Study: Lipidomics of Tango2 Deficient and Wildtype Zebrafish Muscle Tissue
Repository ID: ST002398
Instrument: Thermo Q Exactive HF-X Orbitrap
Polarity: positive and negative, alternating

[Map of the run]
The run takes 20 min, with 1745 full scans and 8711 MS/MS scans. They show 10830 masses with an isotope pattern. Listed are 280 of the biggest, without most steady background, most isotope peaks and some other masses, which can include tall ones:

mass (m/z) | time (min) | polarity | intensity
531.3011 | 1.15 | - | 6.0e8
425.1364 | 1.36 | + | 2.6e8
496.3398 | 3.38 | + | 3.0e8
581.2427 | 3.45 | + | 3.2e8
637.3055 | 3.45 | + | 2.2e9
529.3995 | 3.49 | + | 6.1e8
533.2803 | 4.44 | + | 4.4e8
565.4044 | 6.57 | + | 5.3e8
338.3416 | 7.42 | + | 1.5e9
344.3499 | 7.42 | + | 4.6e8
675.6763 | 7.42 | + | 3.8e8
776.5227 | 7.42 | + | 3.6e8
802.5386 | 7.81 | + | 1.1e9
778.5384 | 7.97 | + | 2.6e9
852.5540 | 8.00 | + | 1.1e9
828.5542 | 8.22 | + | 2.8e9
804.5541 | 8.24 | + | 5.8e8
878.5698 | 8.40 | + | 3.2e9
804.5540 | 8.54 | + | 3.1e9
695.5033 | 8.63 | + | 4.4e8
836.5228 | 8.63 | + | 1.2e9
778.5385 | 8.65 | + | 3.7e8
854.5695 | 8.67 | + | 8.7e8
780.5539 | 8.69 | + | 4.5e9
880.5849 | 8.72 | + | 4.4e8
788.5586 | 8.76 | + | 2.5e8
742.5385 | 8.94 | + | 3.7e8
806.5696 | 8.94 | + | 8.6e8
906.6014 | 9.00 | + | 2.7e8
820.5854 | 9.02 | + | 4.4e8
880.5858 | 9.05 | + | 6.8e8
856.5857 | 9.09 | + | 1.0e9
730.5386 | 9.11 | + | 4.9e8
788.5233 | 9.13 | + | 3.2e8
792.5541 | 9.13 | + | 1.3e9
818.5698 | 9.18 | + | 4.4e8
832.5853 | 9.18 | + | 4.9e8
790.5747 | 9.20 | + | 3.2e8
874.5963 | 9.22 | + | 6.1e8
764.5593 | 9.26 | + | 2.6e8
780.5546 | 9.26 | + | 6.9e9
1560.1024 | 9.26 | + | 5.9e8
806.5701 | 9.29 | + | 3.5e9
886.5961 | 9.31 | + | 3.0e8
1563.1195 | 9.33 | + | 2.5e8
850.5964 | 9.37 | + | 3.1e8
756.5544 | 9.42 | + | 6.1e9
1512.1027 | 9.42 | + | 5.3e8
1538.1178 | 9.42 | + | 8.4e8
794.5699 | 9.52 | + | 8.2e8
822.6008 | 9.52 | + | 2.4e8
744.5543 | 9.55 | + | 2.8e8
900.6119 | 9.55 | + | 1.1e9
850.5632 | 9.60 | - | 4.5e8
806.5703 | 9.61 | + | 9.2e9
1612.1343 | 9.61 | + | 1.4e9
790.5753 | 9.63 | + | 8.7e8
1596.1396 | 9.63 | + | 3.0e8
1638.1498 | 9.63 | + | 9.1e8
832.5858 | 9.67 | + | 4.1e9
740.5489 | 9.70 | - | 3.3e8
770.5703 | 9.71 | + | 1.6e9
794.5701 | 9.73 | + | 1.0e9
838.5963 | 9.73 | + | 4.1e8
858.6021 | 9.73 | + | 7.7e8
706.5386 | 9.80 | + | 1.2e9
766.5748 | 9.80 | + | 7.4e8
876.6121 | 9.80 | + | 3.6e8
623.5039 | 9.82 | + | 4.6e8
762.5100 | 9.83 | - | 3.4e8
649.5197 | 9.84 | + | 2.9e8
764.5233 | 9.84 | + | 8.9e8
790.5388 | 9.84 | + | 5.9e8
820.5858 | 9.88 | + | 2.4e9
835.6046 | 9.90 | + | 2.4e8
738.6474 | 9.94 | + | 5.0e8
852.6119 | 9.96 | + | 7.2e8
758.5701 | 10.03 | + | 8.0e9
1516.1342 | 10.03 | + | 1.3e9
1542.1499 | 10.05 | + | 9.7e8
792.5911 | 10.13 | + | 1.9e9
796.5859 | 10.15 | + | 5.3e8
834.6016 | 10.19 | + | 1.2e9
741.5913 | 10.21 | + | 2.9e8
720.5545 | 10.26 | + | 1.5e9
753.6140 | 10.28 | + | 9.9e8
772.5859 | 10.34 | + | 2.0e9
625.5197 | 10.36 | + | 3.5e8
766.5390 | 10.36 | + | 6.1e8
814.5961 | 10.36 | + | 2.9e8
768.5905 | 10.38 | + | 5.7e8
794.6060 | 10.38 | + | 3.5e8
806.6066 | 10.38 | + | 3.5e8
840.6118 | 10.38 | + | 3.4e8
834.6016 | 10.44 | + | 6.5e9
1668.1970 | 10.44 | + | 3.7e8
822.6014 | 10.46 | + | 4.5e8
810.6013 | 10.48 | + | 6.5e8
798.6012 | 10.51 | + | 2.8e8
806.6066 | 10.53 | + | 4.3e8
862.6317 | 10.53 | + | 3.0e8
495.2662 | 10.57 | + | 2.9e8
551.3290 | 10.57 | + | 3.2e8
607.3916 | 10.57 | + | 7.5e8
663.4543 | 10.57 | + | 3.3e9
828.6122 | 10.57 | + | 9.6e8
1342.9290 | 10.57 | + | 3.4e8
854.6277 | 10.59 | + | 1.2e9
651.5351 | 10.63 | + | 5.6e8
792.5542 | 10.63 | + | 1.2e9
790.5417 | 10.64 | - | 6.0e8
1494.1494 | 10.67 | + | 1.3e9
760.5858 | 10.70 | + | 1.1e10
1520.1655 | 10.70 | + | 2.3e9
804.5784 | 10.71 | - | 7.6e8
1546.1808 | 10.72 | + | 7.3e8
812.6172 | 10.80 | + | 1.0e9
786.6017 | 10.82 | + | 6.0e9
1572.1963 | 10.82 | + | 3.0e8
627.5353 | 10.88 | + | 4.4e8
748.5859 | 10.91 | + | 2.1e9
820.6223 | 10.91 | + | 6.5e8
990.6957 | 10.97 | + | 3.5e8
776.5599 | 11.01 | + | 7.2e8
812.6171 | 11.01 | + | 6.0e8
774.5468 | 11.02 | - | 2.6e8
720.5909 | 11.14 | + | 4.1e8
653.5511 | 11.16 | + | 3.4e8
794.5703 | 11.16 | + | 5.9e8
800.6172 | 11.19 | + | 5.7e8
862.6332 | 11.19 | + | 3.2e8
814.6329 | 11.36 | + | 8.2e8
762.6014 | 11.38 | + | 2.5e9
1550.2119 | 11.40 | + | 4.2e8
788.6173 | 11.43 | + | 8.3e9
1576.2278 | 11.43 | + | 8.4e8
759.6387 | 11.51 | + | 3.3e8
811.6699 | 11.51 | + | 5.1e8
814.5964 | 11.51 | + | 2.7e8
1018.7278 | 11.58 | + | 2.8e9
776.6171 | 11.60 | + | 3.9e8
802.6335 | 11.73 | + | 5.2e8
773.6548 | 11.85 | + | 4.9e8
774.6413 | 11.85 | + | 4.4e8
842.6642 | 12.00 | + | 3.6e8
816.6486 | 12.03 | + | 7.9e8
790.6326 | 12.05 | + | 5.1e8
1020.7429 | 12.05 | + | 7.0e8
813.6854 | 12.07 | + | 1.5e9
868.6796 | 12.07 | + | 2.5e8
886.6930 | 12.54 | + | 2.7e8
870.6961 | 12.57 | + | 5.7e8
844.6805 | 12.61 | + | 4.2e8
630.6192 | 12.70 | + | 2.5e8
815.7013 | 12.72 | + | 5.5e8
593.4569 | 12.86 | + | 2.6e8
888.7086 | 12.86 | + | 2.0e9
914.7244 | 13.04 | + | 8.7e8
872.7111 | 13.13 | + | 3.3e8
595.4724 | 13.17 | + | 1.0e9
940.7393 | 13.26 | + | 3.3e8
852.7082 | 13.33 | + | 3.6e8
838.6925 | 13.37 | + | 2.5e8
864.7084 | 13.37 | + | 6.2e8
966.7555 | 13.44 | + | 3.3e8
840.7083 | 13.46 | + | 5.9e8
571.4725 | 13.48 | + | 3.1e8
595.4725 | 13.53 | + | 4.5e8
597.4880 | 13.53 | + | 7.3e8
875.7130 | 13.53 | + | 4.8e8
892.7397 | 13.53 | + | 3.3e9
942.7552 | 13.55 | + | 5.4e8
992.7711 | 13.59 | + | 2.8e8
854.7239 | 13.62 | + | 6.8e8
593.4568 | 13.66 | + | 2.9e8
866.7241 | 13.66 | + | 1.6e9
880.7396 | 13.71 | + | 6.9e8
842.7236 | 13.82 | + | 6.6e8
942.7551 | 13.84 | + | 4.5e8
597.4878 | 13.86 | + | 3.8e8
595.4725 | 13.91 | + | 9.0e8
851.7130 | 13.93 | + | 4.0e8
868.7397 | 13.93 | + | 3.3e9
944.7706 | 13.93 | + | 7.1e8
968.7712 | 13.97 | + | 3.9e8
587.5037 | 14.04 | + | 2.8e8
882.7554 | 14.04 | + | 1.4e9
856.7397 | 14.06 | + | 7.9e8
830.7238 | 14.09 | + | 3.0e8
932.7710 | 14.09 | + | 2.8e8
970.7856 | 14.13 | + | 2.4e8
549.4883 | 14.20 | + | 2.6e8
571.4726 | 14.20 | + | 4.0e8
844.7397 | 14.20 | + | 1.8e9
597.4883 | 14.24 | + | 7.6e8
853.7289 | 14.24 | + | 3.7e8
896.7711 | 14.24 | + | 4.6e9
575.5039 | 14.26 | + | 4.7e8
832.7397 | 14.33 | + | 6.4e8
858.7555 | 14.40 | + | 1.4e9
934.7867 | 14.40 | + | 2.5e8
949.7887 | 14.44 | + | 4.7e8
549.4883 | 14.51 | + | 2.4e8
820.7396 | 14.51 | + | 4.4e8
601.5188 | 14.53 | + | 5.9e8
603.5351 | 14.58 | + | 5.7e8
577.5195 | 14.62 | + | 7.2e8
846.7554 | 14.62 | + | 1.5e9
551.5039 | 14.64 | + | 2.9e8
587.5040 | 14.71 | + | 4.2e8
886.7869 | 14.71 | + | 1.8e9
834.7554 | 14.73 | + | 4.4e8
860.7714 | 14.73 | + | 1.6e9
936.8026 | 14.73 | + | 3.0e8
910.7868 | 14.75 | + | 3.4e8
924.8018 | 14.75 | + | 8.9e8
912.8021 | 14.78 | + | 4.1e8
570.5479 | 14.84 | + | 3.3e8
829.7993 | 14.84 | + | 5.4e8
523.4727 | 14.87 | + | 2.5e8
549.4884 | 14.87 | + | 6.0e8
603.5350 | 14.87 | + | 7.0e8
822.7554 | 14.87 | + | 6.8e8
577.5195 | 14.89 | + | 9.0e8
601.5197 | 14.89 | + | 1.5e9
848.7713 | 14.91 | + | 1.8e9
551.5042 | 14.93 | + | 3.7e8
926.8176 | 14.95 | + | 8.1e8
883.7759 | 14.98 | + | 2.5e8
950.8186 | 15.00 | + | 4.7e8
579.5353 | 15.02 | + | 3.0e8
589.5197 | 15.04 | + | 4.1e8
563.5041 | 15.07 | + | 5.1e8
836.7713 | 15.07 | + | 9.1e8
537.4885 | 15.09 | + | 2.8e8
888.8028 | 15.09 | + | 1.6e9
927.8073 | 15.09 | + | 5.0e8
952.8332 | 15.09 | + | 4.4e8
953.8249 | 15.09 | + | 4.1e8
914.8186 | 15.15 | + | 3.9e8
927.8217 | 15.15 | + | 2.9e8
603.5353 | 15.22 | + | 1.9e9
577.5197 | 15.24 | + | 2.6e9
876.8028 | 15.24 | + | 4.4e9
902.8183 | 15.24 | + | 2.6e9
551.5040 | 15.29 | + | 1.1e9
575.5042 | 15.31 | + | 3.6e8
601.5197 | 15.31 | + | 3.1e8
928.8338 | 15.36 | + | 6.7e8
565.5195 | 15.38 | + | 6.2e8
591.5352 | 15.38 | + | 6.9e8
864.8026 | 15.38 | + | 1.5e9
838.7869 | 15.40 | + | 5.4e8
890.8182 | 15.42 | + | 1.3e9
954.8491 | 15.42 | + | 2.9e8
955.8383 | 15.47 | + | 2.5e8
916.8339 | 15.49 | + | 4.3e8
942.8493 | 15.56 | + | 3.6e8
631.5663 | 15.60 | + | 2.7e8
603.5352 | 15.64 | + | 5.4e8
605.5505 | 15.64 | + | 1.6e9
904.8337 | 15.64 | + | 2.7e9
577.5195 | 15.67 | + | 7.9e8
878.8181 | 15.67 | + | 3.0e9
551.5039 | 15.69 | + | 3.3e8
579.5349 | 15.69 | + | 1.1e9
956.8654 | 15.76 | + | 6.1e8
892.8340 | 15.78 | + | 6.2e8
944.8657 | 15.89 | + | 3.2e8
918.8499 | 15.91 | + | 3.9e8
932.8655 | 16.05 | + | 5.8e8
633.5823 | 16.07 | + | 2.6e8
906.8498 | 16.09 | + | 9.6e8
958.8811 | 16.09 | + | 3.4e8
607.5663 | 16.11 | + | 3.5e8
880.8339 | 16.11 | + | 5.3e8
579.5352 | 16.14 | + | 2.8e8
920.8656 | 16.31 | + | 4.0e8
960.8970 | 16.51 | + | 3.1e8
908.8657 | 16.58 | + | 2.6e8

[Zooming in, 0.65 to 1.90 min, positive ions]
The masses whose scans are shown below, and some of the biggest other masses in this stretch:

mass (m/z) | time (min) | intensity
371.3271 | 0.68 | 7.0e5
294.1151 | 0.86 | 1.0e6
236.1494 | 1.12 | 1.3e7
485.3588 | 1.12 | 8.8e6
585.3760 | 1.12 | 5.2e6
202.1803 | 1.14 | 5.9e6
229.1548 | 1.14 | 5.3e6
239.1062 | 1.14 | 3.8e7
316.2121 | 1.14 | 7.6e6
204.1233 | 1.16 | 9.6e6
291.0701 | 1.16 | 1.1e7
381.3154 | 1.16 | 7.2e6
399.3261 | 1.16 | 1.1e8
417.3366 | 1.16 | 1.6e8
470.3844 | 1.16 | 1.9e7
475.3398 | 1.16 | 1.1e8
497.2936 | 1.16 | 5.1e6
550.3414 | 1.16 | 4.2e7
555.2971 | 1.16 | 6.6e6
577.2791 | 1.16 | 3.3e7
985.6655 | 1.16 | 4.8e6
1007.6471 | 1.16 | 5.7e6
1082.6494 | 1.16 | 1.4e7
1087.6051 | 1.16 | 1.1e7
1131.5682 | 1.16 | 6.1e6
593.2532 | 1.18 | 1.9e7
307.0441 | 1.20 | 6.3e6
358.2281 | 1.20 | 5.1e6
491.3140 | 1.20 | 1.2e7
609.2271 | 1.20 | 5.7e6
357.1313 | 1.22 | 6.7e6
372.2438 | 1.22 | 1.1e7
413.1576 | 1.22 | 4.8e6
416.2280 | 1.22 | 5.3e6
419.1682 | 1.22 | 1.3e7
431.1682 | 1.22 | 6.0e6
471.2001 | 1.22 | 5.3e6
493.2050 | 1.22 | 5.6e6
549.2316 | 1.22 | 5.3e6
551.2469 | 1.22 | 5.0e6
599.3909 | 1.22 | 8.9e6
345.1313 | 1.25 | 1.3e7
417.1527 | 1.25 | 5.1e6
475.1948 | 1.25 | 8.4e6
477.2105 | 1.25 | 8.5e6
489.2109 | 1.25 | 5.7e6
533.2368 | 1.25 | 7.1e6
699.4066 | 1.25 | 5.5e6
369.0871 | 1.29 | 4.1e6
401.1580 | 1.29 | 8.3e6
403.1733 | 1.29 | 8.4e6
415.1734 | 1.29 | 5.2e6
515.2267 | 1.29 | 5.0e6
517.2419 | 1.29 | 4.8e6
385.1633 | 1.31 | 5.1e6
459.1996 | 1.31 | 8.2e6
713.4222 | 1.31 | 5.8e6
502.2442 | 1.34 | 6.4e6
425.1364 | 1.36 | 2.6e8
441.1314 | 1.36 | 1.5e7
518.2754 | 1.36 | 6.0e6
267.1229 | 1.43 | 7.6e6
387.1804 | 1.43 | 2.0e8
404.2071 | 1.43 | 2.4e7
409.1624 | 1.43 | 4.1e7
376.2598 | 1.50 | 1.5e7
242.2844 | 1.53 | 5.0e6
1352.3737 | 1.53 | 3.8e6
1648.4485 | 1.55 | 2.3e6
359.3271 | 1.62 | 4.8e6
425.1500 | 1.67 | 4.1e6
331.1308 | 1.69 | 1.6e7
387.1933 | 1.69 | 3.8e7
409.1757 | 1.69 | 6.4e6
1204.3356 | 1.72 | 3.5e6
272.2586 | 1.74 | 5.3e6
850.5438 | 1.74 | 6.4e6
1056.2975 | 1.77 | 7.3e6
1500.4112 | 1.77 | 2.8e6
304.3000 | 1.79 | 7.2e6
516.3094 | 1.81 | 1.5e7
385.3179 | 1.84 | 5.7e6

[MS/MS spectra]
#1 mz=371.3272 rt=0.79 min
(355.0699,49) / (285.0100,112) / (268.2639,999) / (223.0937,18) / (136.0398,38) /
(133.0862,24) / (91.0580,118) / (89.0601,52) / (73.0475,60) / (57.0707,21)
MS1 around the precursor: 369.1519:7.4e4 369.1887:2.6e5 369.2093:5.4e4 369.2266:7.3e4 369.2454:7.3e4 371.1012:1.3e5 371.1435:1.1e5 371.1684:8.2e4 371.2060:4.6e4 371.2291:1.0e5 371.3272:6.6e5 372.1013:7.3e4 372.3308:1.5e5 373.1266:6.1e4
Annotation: Fragments with one fitting formula: 89.0601 C4H9O2+. Ranked ion formulas (unconfirmed): C21H43N2O3+ 0.62. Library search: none.

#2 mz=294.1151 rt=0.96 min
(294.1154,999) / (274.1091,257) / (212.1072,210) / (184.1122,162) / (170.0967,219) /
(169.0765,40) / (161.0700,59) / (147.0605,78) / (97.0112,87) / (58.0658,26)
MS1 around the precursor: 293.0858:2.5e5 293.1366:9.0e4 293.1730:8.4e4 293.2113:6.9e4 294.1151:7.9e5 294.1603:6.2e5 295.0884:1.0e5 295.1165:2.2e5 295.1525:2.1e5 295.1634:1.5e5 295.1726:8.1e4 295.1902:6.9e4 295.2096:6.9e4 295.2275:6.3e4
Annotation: Mass differences fit HF to 274.1091. Fragments with one fitting formula: 170.0967 C12H12N+, 58.0658 C3H8N+. Formula: undetermined. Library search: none.

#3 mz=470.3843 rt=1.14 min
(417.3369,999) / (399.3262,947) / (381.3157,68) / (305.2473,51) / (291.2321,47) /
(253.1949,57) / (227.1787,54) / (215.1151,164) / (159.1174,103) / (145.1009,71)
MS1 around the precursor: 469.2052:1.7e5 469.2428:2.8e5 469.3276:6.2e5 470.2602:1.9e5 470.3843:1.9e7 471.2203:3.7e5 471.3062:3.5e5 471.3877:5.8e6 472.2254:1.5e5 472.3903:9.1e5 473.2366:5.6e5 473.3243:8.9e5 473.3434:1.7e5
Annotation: Latimerol, CC(CCCC(CO)CO)C1CCC2C3C(O)CC4CC(O)CCC4(C)C3CC(O)C12C or a close isomer (C27H48O5, [M+NH4]+). Likely class: Steroids and steroid derivatives.
Structure candidates for C27H48O5 [M+NH4]+, most likely first:
Latimerol, CC(CCCC(CO)CO)C1CCC2C3C(O)CC4CC(O)CCC4(C)C3CC(O)C12C: 0.14
something else: 0.86
Peak formulas, by exact mass:
m/z 145.1009 C11H13+
m/z 159.1174 C12H15+
m/z 381.3157 C27H41O+
m/z 399.3262 C27H43O2+
m/z 417.3369 C27H45O3+ loss of 2 H2O + NH3

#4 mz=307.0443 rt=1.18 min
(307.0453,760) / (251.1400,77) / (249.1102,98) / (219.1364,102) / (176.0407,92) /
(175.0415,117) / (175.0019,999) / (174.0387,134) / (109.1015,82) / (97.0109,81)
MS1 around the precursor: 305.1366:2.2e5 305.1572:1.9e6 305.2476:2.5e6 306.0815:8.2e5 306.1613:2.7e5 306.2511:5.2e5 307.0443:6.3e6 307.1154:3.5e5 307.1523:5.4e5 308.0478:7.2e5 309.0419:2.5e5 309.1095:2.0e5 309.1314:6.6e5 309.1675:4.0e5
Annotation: Mass differences fit C5H8O4 to 175.0019. Formula: undetermined. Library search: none.

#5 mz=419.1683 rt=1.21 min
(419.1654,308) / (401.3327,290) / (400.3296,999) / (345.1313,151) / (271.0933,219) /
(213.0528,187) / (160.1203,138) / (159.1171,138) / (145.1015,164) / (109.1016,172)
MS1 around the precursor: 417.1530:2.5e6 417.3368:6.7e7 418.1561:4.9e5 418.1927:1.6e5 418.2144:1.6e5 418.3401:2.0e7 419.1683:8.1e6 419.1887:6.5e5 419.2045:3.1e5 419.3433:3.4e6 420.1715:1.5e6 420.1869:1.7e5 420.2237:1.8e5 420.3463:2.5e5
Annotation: Tentative composition C20H28NaO8+. This ion alone may not settle the call.

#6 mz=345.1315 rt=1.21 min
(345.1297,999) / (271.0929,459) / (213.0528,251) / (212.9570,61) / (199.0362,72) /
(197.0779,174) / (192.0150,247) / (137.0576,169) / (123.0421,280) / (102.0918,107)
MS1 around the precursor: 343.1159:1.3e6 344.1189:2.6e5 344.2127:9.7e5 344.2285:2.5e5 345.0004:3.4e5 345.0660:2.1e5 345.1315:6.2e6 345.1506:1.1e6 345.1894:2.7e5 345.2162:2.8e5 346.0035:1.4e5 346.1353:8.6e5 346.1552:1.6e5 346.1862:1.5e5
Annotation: Fragments with one fitting formula: 102.0918 C5H12NO+. Formula: undetermined. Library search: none.

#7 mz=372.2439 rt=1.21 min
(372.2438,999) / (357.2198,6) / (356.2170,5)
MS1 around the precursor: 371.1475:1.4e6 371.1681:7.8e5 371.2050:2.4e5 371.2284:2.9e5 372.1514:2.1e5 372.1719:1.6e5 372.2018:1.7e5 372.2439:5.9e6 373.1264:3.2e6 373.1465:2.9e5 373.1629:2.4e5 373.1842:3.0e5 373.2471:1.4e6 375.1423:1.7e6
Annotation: The ion is C25H30N3+.

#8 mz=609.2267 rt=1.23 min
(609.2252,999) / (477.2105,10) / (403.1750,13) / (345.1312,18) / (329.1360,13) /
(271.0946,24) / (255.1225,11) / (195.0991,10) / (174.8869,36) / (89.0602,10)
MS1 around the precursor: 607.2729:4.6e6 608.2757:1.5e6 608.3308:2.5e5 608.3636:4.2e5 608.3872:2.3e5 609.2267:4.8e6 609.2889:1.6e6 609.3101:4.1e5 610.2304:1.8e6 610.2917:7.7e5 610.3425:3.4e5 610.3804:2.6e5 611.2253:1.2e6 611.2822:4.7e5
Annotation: Fragments with one fitting formula: 89.0602 C4H9O2+. Possible markers: 89.0602 (polyethylene glycol unit). Formula: undetermined. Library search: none.

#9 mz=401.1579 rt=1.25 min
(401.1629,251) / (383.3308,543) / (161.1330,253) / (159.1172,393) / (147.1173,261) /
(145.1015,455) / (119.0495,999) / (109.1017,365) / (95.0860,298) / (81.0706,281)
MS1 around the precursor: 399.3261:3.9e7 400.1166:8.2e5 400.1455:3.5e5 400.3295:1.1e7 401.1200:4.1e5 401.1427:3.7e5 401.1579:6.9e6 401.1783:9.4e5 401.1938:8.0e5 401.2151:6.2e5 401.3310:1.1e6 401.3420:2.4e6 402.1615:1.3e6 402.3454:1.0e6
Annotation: Tentative composition C20H26NaO7+. This scan alone may not settle the call.
Peak formulas, by exact mass:
m/z 81.0706 C6H9+
m/z 95.0860 C7H11+
m/z 109.1017 C8H13+
m/z 119.0495 C8H7O+
m/z 145.1015 C11H13+
m/z 147.1173 C11H15+
m/z 159.1172 C12H15+
m/z 161.1330 C12H17+
m/z 401.1629 precursor

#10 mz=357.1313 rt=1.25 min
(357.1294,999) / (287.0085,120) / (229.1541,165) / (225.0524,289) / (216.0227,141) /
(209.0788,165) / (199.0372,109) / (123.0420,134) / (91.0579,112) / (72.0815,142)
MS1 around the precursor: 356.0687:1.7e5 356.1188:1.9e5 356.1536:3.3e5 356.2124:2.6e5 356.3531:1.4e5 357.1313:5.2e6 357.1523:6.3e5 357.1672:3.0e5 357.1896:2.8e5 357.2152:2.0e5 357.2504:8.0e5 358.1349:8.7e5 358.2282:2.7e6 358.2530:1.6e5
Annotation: Fragments with one fitting formula: 72.0815 C4H10N+. Formula: undetermined. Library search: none.

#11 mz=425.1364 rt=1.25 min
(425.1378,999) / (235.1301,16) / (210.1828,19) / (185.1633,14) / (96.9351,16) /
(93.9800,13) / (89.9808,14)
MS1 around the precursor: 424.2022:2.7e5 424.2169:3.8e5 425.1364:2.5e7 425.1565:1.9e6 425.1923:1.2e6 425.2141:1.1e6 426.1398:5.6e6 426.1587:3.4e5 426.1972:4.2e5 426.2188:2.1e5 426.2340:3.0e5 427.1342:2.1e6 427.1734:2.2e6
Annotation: Tentative composition C22H26KO6+. This ion alone may not settle the call.

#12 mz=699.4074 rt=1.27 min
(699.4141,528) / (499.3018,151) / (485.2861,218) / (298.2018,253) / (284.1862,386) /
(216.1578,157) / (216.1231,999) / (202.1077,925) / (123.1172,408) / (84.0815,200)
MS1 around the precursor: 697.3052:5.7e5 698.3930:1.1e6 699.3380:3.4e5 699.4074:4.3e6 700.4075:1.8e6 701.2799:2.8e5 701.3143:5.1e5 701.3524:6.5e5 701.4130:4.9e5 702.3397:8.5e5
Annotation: Fragments with one fitting formula: 123.1172 C9H15+, 84.0815 C5H10N+. Possible markers: 84.0815 (lysine or pipecolate immonium). Formula: undetermined. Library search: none.

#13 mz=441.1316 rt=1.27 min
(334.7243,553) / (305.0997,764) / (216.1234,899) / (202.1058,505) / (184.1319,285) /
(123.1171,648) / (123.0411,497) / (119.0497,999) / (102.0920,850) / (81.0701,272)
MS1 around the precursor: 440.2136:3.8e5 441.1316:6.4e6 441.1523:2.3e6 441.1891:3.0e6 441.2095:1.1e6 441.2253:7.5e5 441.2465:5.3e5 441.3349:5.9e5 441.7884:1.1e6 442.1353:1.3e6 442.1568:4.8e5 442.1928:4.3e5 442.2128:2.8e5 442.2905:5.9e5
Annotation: Fragments with one fitting formula: 123.1171 C9H15+, 102.0920 C5H12NO+, 81.0701 C6H9+. Formula: undetermined. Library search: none. The spectrum may be mixed.

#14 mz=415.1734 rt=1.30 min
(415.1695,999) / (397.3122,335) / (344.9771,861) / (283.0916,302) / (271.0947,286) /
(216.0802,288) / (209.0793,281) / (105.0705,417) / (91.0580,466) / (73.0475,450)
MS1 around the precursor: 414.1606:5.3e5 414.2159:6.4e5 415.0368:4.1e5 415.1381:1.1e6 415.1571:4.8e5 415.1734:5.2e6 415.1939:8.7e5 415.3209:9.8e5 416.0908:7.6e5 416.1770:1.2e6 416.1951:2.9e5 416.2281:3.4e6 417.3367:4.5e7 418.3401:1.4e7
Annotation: Fragments with one fitting formula: 105.0705 C8H9+. Formula: undetermined. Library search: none.

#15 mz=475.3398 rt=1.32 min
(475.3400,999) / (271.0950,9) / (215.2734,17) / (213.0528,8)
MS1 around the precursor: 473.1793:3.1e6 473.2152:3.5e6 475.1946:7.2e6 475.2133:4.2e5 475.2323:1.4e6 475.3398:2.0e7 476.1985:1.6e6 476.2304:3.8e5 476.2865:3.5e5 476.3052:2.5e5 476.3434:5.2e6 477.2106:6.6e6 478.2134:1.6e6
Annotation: Comes out with scan 3, and together they fit one molecule, C27H48O5, as [M+NH4]+ there and [M+Na]+ here. That would make the ion C27H48NaO5+.

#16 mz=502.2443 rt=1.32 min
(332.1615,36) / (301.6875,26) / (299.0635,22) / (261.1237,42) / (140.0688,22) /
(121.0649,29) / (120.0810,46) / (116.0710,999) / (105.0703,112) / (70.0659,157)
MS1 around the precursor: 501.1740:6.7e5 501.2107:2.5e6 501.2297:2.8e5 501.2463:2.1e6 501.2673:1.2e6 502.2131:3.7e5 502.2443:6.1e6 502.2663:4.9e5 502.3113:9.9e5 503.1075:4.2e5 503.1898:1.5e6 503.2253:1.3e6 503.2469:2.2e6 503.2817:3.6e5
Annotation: Fragments with one fitting formula: 116.0710 C5H10NO2+, 105.0703 C8H9+, 70.0659 C4H8N+. Possible markers: 70.0659 (proline immonium). Formula: undetermined. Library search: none.

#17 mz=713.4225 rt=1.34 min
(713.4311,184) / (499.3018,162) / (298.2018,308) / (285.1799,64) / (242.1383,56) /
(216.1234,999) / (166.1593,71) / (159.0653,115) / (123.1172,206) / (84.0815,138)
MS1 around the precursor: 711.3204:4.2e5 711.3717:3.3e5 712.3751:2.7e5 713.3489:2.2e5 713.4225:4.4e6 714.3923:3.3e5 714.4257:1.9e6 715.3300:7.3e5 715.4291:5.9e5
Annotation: Tentative composition C36H61N2O12+.
Peak formulas, by exact mass:
m/z 84.0815 C5H10N+
m/z 123.1172 C9H15+
m/z 159.0653 C7H11O4+
m/z 166.1593 C11H20N+
m/z 216.1234 C10H18NO4+
m/z 298.2018 C16H28NO4+
m/z 499.3018 C25H43N2O8+
m/z 713.4311 precursor

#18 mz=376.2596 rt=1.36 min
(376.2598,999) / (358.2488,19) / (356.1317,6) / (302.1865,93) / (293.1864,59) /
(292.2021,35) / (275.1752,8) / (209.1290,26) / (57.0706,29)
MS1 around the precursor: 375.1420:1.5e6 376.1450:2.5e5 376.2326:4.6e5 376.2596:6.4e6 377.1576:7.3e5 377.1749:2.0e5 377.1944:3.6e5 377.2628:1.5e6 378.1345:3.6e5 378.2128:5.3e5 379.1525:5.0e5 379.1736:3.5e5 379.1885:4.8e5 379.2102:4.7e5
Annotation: The ion is C21H34N3O3+.

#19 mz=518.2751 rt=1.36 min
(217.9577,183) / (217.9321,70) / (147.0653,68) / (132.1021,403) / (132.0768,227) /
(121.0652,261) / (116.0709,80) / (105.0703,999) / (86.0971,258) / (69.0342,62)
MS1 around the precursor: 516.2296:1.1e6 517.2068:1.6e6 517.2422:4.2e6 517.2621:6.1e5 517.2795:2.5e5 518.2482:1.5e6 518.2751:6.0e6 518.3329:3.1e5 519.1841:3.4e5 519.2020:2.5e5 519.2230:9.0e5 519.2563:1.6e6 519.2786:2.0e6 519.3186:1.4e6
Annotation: Fragments with one fitting formula: 132.1021 C6H14NO2+, 121.0652 C8H9O+, 116.0709 C5H10NO2+, 105.0703 C8H9+, 86.0971 C5H12N+, 69.0342 C4H5O+. Possible markers: 86.0971 (leucine or isoleucine immonium). Formula: undetermined. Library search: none.

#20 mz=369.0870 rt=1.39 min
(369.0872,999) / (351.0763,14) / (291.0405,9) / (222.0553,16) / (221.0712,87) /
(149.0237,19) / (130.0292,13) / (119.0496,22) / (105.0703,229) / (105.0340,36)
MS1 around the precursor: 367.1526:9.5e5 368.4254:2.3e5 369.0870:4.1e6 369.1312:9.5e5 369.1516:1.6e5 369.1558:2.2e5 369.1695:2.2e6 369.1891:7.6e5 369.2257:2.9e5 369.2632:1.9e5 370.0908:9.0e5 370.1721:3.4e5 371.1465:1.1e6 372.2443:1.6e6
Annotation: Ion C22H13N2O4+, likely [M+H]+ of C22H12N2O4; structure open. The spectrum may be mixed.

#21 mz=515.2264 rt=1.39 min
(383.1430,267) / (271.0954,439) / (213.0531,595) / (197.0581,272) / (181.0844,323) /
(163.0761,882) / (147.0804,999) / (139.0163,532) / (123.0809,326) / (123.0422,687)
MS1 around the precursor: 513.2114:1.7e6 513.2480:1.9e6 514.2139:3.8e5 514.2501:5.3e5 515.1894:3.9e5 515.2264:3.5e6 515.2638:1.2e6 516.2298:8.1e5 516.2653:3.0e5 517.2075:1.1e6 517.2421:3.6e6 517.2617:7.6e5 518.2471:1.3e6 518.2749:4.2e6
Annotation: Fragments with one fitting formula: 123.0809 C8H11O+. Formula: undetermined. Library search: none.

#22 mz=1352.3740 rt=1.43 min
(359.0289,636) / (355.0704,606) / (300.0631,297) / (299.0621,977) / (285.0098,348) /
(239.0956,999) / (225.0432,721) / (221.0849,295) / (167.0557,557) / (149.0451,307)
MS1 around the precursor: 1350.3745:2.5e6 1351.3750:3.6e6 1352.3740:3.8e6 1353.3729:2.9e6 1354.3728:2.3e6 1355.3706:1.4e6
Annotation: Fragments with one fitting formula: 149.0451 C5H9O5+. Formula: undetermined. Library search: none.

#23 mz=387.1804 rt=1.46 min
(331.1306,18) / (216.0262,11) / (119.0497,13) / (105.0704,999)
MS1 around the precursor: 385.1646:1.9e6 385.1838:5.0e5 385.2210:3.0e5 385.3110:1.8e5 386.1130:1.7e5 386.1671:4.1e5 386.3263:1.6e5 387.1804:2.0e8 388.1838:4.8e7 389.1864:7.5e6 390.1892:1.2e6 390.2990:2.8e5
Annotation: Ion C22H27O6+, likely [M+H]+ of C22H26O6; structure open.
Structure candidates for C22H26O6 [M+H]+, most likely first:
Cc1ccc(C2OC3COC(c4ccc(C)cc4)OC3C(C(O)CO)O2)cc1: 0.44
Cc1ccccc1C1OC2COC(c3ccccc3C)OC2C(C(O)CO)O1: 0.05
Cc1ccc(COC2OC3COC(c4ccc(C)cc4)OC3C(O)C2O)cc1: 0.04
something else: 0.47
Peak formulas, by exact mass:
m/z 105.0704 C8H9+

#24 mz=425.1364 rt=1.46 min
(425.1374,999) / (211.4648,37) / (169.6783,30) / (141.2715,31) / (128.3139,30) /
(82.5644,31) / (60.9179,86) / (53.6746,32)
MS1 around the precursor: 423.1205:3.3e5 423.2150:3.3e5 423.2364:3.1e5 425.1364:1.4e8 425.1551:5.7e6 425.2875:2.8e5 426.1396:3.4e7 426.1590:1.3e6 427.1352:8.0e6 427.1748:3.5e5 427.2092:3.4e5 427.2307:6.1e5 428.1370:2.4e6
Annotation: Tentative composition C22H26KO6+. This ion alone may not settle the call.

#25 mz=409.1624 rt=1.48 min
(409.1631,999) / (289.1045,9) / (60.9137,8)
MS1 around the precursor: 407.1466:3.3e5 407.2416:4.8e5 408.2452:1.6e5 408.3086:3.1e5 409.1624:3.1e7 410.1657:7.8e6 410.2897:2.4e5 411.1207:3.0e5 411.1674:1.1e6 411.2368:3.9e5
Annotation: Appears at about the same time as scan 23, and together they fit one molecule, C22H26O6, as [M+H]+ there and [M+Na]+ here. That would make the ion C22H26NaO6+.

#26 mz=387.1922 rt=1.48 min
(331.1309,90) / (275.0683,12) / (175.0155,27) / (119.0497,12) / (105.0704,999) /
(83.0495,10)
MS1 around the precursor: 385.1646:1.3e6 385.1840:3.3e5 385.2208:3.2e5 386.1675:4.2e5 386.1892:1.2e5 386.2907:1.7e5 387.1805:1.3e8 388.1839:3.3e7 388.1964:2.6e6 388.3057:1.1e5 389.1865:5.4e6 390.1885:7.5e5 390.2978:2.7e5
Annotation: Ranked ion formulas (unconfirmed): C21H27N2O5+ 0.76. Top candidate: [M+H]+ of C21H26N2O5. Assuming C21H27N2O5+: assigned ions: 331.1309 C17H19N2O5+, 105.0704 C8H9+. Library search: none. The spectrum may be mixed.

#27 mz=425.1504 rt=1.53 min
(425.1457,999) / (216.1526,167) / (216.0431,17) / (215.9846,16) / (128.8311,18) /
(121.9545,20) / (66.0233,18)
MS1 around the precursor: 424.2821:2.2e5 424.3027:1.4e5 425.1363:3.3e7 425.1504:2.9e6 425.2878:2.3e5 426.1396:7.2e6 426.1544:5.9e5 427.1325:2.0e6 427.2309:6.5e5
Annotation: Formula: undetermined. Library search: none. The spectrum may be mixed.

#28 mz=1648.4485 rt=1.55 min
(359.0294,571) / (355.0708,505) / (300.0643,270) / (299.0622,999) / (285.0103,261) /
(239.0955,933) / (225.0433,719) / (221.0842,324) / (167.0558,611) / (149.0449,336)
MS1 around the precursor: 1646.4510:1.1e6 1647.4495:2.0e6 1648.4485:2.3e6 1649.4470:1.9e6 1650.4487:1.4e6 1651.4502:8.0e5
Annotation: Reads as siloxane background ion.

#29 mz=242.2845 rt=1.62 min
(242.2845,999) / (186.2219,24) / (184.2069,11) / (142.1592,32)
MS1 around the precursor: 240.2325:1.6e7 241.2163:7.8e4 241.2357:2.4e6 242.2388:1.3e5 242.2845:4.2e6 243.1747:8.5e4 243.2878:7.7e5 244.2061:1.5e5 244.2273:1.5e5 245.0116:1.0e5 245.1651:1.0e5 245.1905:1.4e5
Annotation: Tentatively Tetrabutylammonium, CCCC[N+](CCCC)(CCCC)CCCC (C16H36N, [M]+). Likely class: Organonitrogen compounds.
Structure candidates for C16H36N [M]+, most likely first:
Tetrabutylammonium, CCCC[N+](CCCC)(CCCC)CCCC: 0.54
something else: 0.46
Peak formulas, by exact mass:
m/z 142.1592 C9H20N+
m/z 184.2069 C12H26N+ loss of C4H10
m/z 186.2219 C12H28N+ loss of C4H8
m/z 242.2845 precursor

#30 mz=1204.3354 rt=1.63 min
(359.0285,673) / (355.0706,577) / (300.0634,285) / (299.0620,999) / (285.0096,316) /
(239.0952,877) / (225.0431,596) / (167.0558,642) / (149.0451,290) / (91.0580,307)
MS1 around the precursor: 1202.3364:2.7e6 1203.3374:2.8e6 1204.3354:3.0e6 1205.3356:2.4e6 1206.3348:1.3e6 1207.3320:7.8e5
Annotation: Reads as siloxane background ion.

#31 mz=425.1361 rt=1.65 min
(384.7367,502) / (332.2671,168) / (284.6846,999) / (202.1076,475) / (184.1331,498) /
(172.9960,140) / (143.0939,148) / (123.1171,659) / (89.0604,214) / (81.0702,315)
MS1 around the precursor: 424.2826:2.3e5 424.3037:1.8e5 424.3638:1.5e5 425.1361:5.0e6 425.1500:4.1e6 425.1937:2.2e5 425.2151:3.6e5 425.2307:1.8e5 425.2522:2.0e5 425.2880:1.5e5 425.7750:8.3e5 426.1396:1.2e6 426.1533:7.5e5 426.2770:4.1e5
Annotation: The ion is C22H26KO6+. This ion alone may not settle the call. The spectrum may be mixed.

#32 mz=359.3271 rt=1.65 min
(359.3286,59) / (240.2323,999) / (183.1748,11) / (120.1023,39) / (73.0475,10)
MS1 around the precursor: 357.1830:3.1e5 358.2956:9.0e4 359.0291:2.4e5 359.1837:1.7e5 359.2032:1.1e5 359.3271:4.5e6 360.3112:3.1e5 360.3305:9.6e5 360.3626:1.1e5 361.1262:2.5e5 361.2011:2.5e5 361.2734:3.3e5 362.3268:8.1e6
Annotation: Likely CCCCCCCCCCCC(=O)NCCC[N+](C)(C)CC(O)CO or a close isomer (C20H43N2O3, [M]+). Likely class: Fatty Acyls.
Peak formulas, by exact mass:
m/z 240.2323 C15H30NO+
m/z 359.3286 precursor

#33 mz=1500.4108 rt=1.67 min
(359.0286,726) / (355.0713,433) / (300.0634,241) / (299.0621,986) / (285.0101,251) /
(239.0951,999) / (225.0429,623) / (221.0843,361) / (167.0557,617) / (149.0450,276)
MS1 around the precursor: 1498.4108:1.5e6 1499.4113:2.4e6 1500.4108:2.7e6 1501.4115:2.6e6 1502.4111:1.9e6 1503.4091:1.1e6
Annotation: Reads as siloxane background ion.

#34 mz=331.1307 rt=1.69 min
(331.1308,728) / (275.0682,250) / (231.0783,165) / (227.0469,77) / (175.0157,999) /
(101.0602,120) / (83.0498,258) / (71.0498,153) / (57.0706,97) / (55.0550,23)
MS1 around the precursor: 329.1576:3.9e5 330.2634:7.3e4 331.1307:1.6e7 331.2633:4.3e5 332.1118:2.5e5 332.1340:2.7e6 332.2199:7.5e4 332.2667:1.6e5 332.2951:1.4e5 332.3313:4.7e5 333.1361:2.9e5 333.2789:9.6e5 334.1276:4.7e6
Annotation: Mass differences fit C4H8 to 275.0682. Fragments with one fitting formula: 101.0602 C5H9O2+, 83.0498 C5H7O+, 71.0498 C4H7O+, 57.0706 C4H9+. Ranked ion formulas (unconfirmed): C20H20NaO3+ 0.22. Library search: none.

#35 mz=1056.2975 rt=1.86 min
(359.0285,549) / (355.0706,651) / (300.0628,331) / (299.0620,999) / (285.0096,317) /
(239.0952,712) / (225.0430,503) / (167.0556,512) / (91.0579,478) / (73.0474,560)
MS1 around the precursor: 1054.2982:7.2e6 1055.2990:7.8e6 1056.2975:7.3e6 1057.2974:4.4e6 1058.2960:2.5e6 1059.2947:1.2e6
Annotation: Reads as siloxane background ion.

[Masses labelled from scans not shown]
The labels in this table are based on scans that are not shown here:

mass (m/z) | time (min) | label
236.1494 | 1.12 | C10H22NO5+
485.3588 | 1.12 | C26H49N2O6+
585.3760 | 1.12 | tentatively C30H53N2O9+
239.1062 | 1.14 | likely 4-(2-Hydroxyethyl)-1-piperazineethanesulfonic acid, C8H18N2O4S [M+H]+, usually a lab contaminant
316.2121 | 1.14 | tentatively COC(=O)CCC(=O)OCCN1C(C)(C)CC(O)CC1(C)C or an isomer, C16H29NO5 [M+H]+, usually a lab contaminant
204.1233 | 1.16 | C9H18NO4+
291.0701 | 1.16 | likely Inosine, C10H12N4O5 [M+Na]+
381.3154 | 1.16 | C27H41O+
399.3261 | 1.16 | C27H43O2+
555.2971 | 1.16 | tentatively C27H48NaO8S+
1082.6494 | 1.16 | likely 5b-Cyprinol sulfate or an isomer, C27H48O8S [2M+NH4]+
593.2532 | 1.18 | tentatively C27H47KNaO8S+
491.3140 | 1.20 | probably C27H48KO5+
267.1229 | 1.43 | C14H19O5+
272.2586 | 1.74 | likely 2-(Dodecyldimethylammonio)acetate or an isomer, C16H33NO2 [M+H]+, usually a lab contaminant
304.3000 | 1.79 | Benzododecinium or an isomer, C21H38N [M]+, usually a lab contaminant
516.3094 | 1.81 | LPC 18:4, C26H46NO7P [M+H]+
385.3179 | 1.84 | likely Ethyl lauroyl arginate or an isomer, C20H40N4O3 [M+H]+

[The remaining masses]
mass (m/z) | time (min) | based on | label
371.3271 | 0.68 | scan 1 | unknown
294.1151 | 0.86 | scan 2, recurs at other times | unknown (perhaps background, or a peak's tail)
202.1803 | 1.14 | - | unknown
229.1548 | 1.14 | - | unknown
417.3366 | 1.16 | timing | probably [M+H-2H2O]+ of the molecule that gives 470.3844 (Latimerol or an isomer)
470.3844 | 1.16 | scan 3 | Latimerol or an isomer, C27H48O5 [M+NH4]+
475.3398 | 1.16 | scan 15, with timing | probably [M+Na]+ of the molecule that gives 470.3844 (Latimerol or an isomer)
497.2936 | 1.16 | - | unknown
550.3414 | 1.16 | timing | probably [M+NH4]+ of the molecule that gives 1082.6494 (likely 5b-Cyprinol sulfate or an isomer)
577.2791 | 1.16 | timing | probably [M+2Na-H]+ of the molecule that gives 555.2971 (tentatively C27H48O8S)
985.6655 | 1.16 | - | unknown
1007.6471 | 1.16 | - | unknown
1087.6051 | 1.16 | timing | probably [2M+Na]+ of the molecule that gives 1082.6494 (likely 5b-Cyprinol sulfate or an isomer)
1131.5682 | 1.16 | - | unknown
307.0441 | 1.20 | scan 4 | unknown
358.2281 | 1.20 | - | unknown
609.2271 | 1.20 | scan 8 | unknown
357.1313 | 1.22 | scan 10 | unknown
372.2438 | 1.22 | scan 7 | probably C25H30N3+
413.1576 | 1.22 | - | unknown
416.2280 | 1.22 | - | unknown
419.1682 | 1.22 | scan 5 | tentatively C20H28NaO8+
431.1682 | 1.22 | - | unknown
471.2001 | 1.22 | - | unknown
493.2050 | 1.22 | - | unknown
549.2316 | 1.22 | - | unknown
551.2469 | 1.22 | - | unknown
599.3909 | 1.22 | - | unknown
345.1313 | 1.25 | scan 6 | unknown
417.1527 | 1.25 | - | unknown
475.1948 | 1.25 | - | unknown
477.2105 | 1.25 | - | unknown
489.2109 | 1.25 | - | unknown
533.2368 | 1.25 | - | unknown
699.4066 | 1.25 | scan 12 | unknown
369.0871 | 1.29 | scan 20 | probably C22H12N2O4 [M+H]+ (the spectrum may be mixed)
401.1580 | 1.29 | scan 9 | tentatively C20H26NaO7+
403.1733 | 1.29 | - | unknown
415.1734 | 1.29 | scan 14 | unknown
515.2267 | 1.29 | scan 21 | unknown
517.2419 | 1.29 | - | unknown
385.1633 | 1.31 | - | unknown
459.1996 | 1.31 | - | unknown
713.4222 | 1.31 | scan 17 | tentatively C36H61N2O12+
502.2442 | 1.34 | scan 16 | unknown
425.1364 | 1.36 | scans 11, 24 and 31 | tentatively C22H26KO6+
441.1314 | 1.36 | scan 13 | unknown
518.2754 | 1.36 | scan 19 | unknown
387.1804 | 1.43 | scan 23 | probably C22H26O6 [M+H]+
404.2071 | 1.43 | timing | probably [M+NH4]+ of the molecule that gives 387.1804 (C22H26O6)
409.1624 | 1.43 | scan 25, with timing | probably [M+Na]+ of the molecule that gives 387.1804 (C22H26O6)
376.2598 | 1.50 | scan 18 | probably C21H34N3O3+
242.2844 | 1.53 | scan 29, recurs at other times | tentatively Tetrabutylammonium, C16H36N [M]+, usually a lab contaminant (perhaps background, or a peak's tail)
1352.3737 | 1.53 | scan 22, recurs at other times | unknown (perhaps background, or a peak's tail)
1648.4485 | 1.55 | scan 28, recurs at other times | probably a siloxane background ion (perhaps background, or a peak's tail)
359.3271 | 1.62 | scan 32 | likely CCCCCCCCCCCC(=O)NCCC[N+](C)(C)CC(O)CO or an isomer, C20H43N2O3 [M]+, usually a lab contaminant
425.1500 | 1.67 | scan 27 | unknown
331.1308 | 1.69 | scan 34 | unknown
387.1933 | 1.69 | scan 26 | unknown
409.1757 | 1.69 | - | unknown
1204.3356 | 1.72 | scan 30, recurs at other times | probably a siloxane background ion (perhaps background, or a peak's tail)
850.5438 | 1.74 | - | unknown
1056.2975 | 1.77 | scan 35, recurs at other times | probably a siloxane background ion (perhaps background, or a peak's tail)
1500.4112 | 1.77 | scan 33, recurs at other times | probably a siloxane background ion (perhaps background, or a peak's tail)

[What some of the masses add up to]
- At 1.16 min, 3 masses probably come from one molecule, Latimerol or an isomer (C27H48O5): 470.3844 [M+NH4]+, 475.3398 [M+Na]+ and 417.3366 [M+H-2H2O]+.
- At 1.16 min, 3 masses probably come from one molecule, likely 5b-Cyprinol sulfate or an isomer (C27H48O8S): 1082.6494 [2M+NH4]+, 550.3414 [M+NH4]+ and 1087.6051 [2M+Na]+.
- At 1.16 min, 2 masses probably come from one molecule, C27H48O8S: 555.2971 [M+Na]+ and 577.2791 [M+2Na-H]+.
- At 1.43 min, 3 masses probably come from one molecule, C22H26O6: 387.1804 [M+H]+, 409.1624 [M+Na]+ and 404.2071 [M+NH4]+.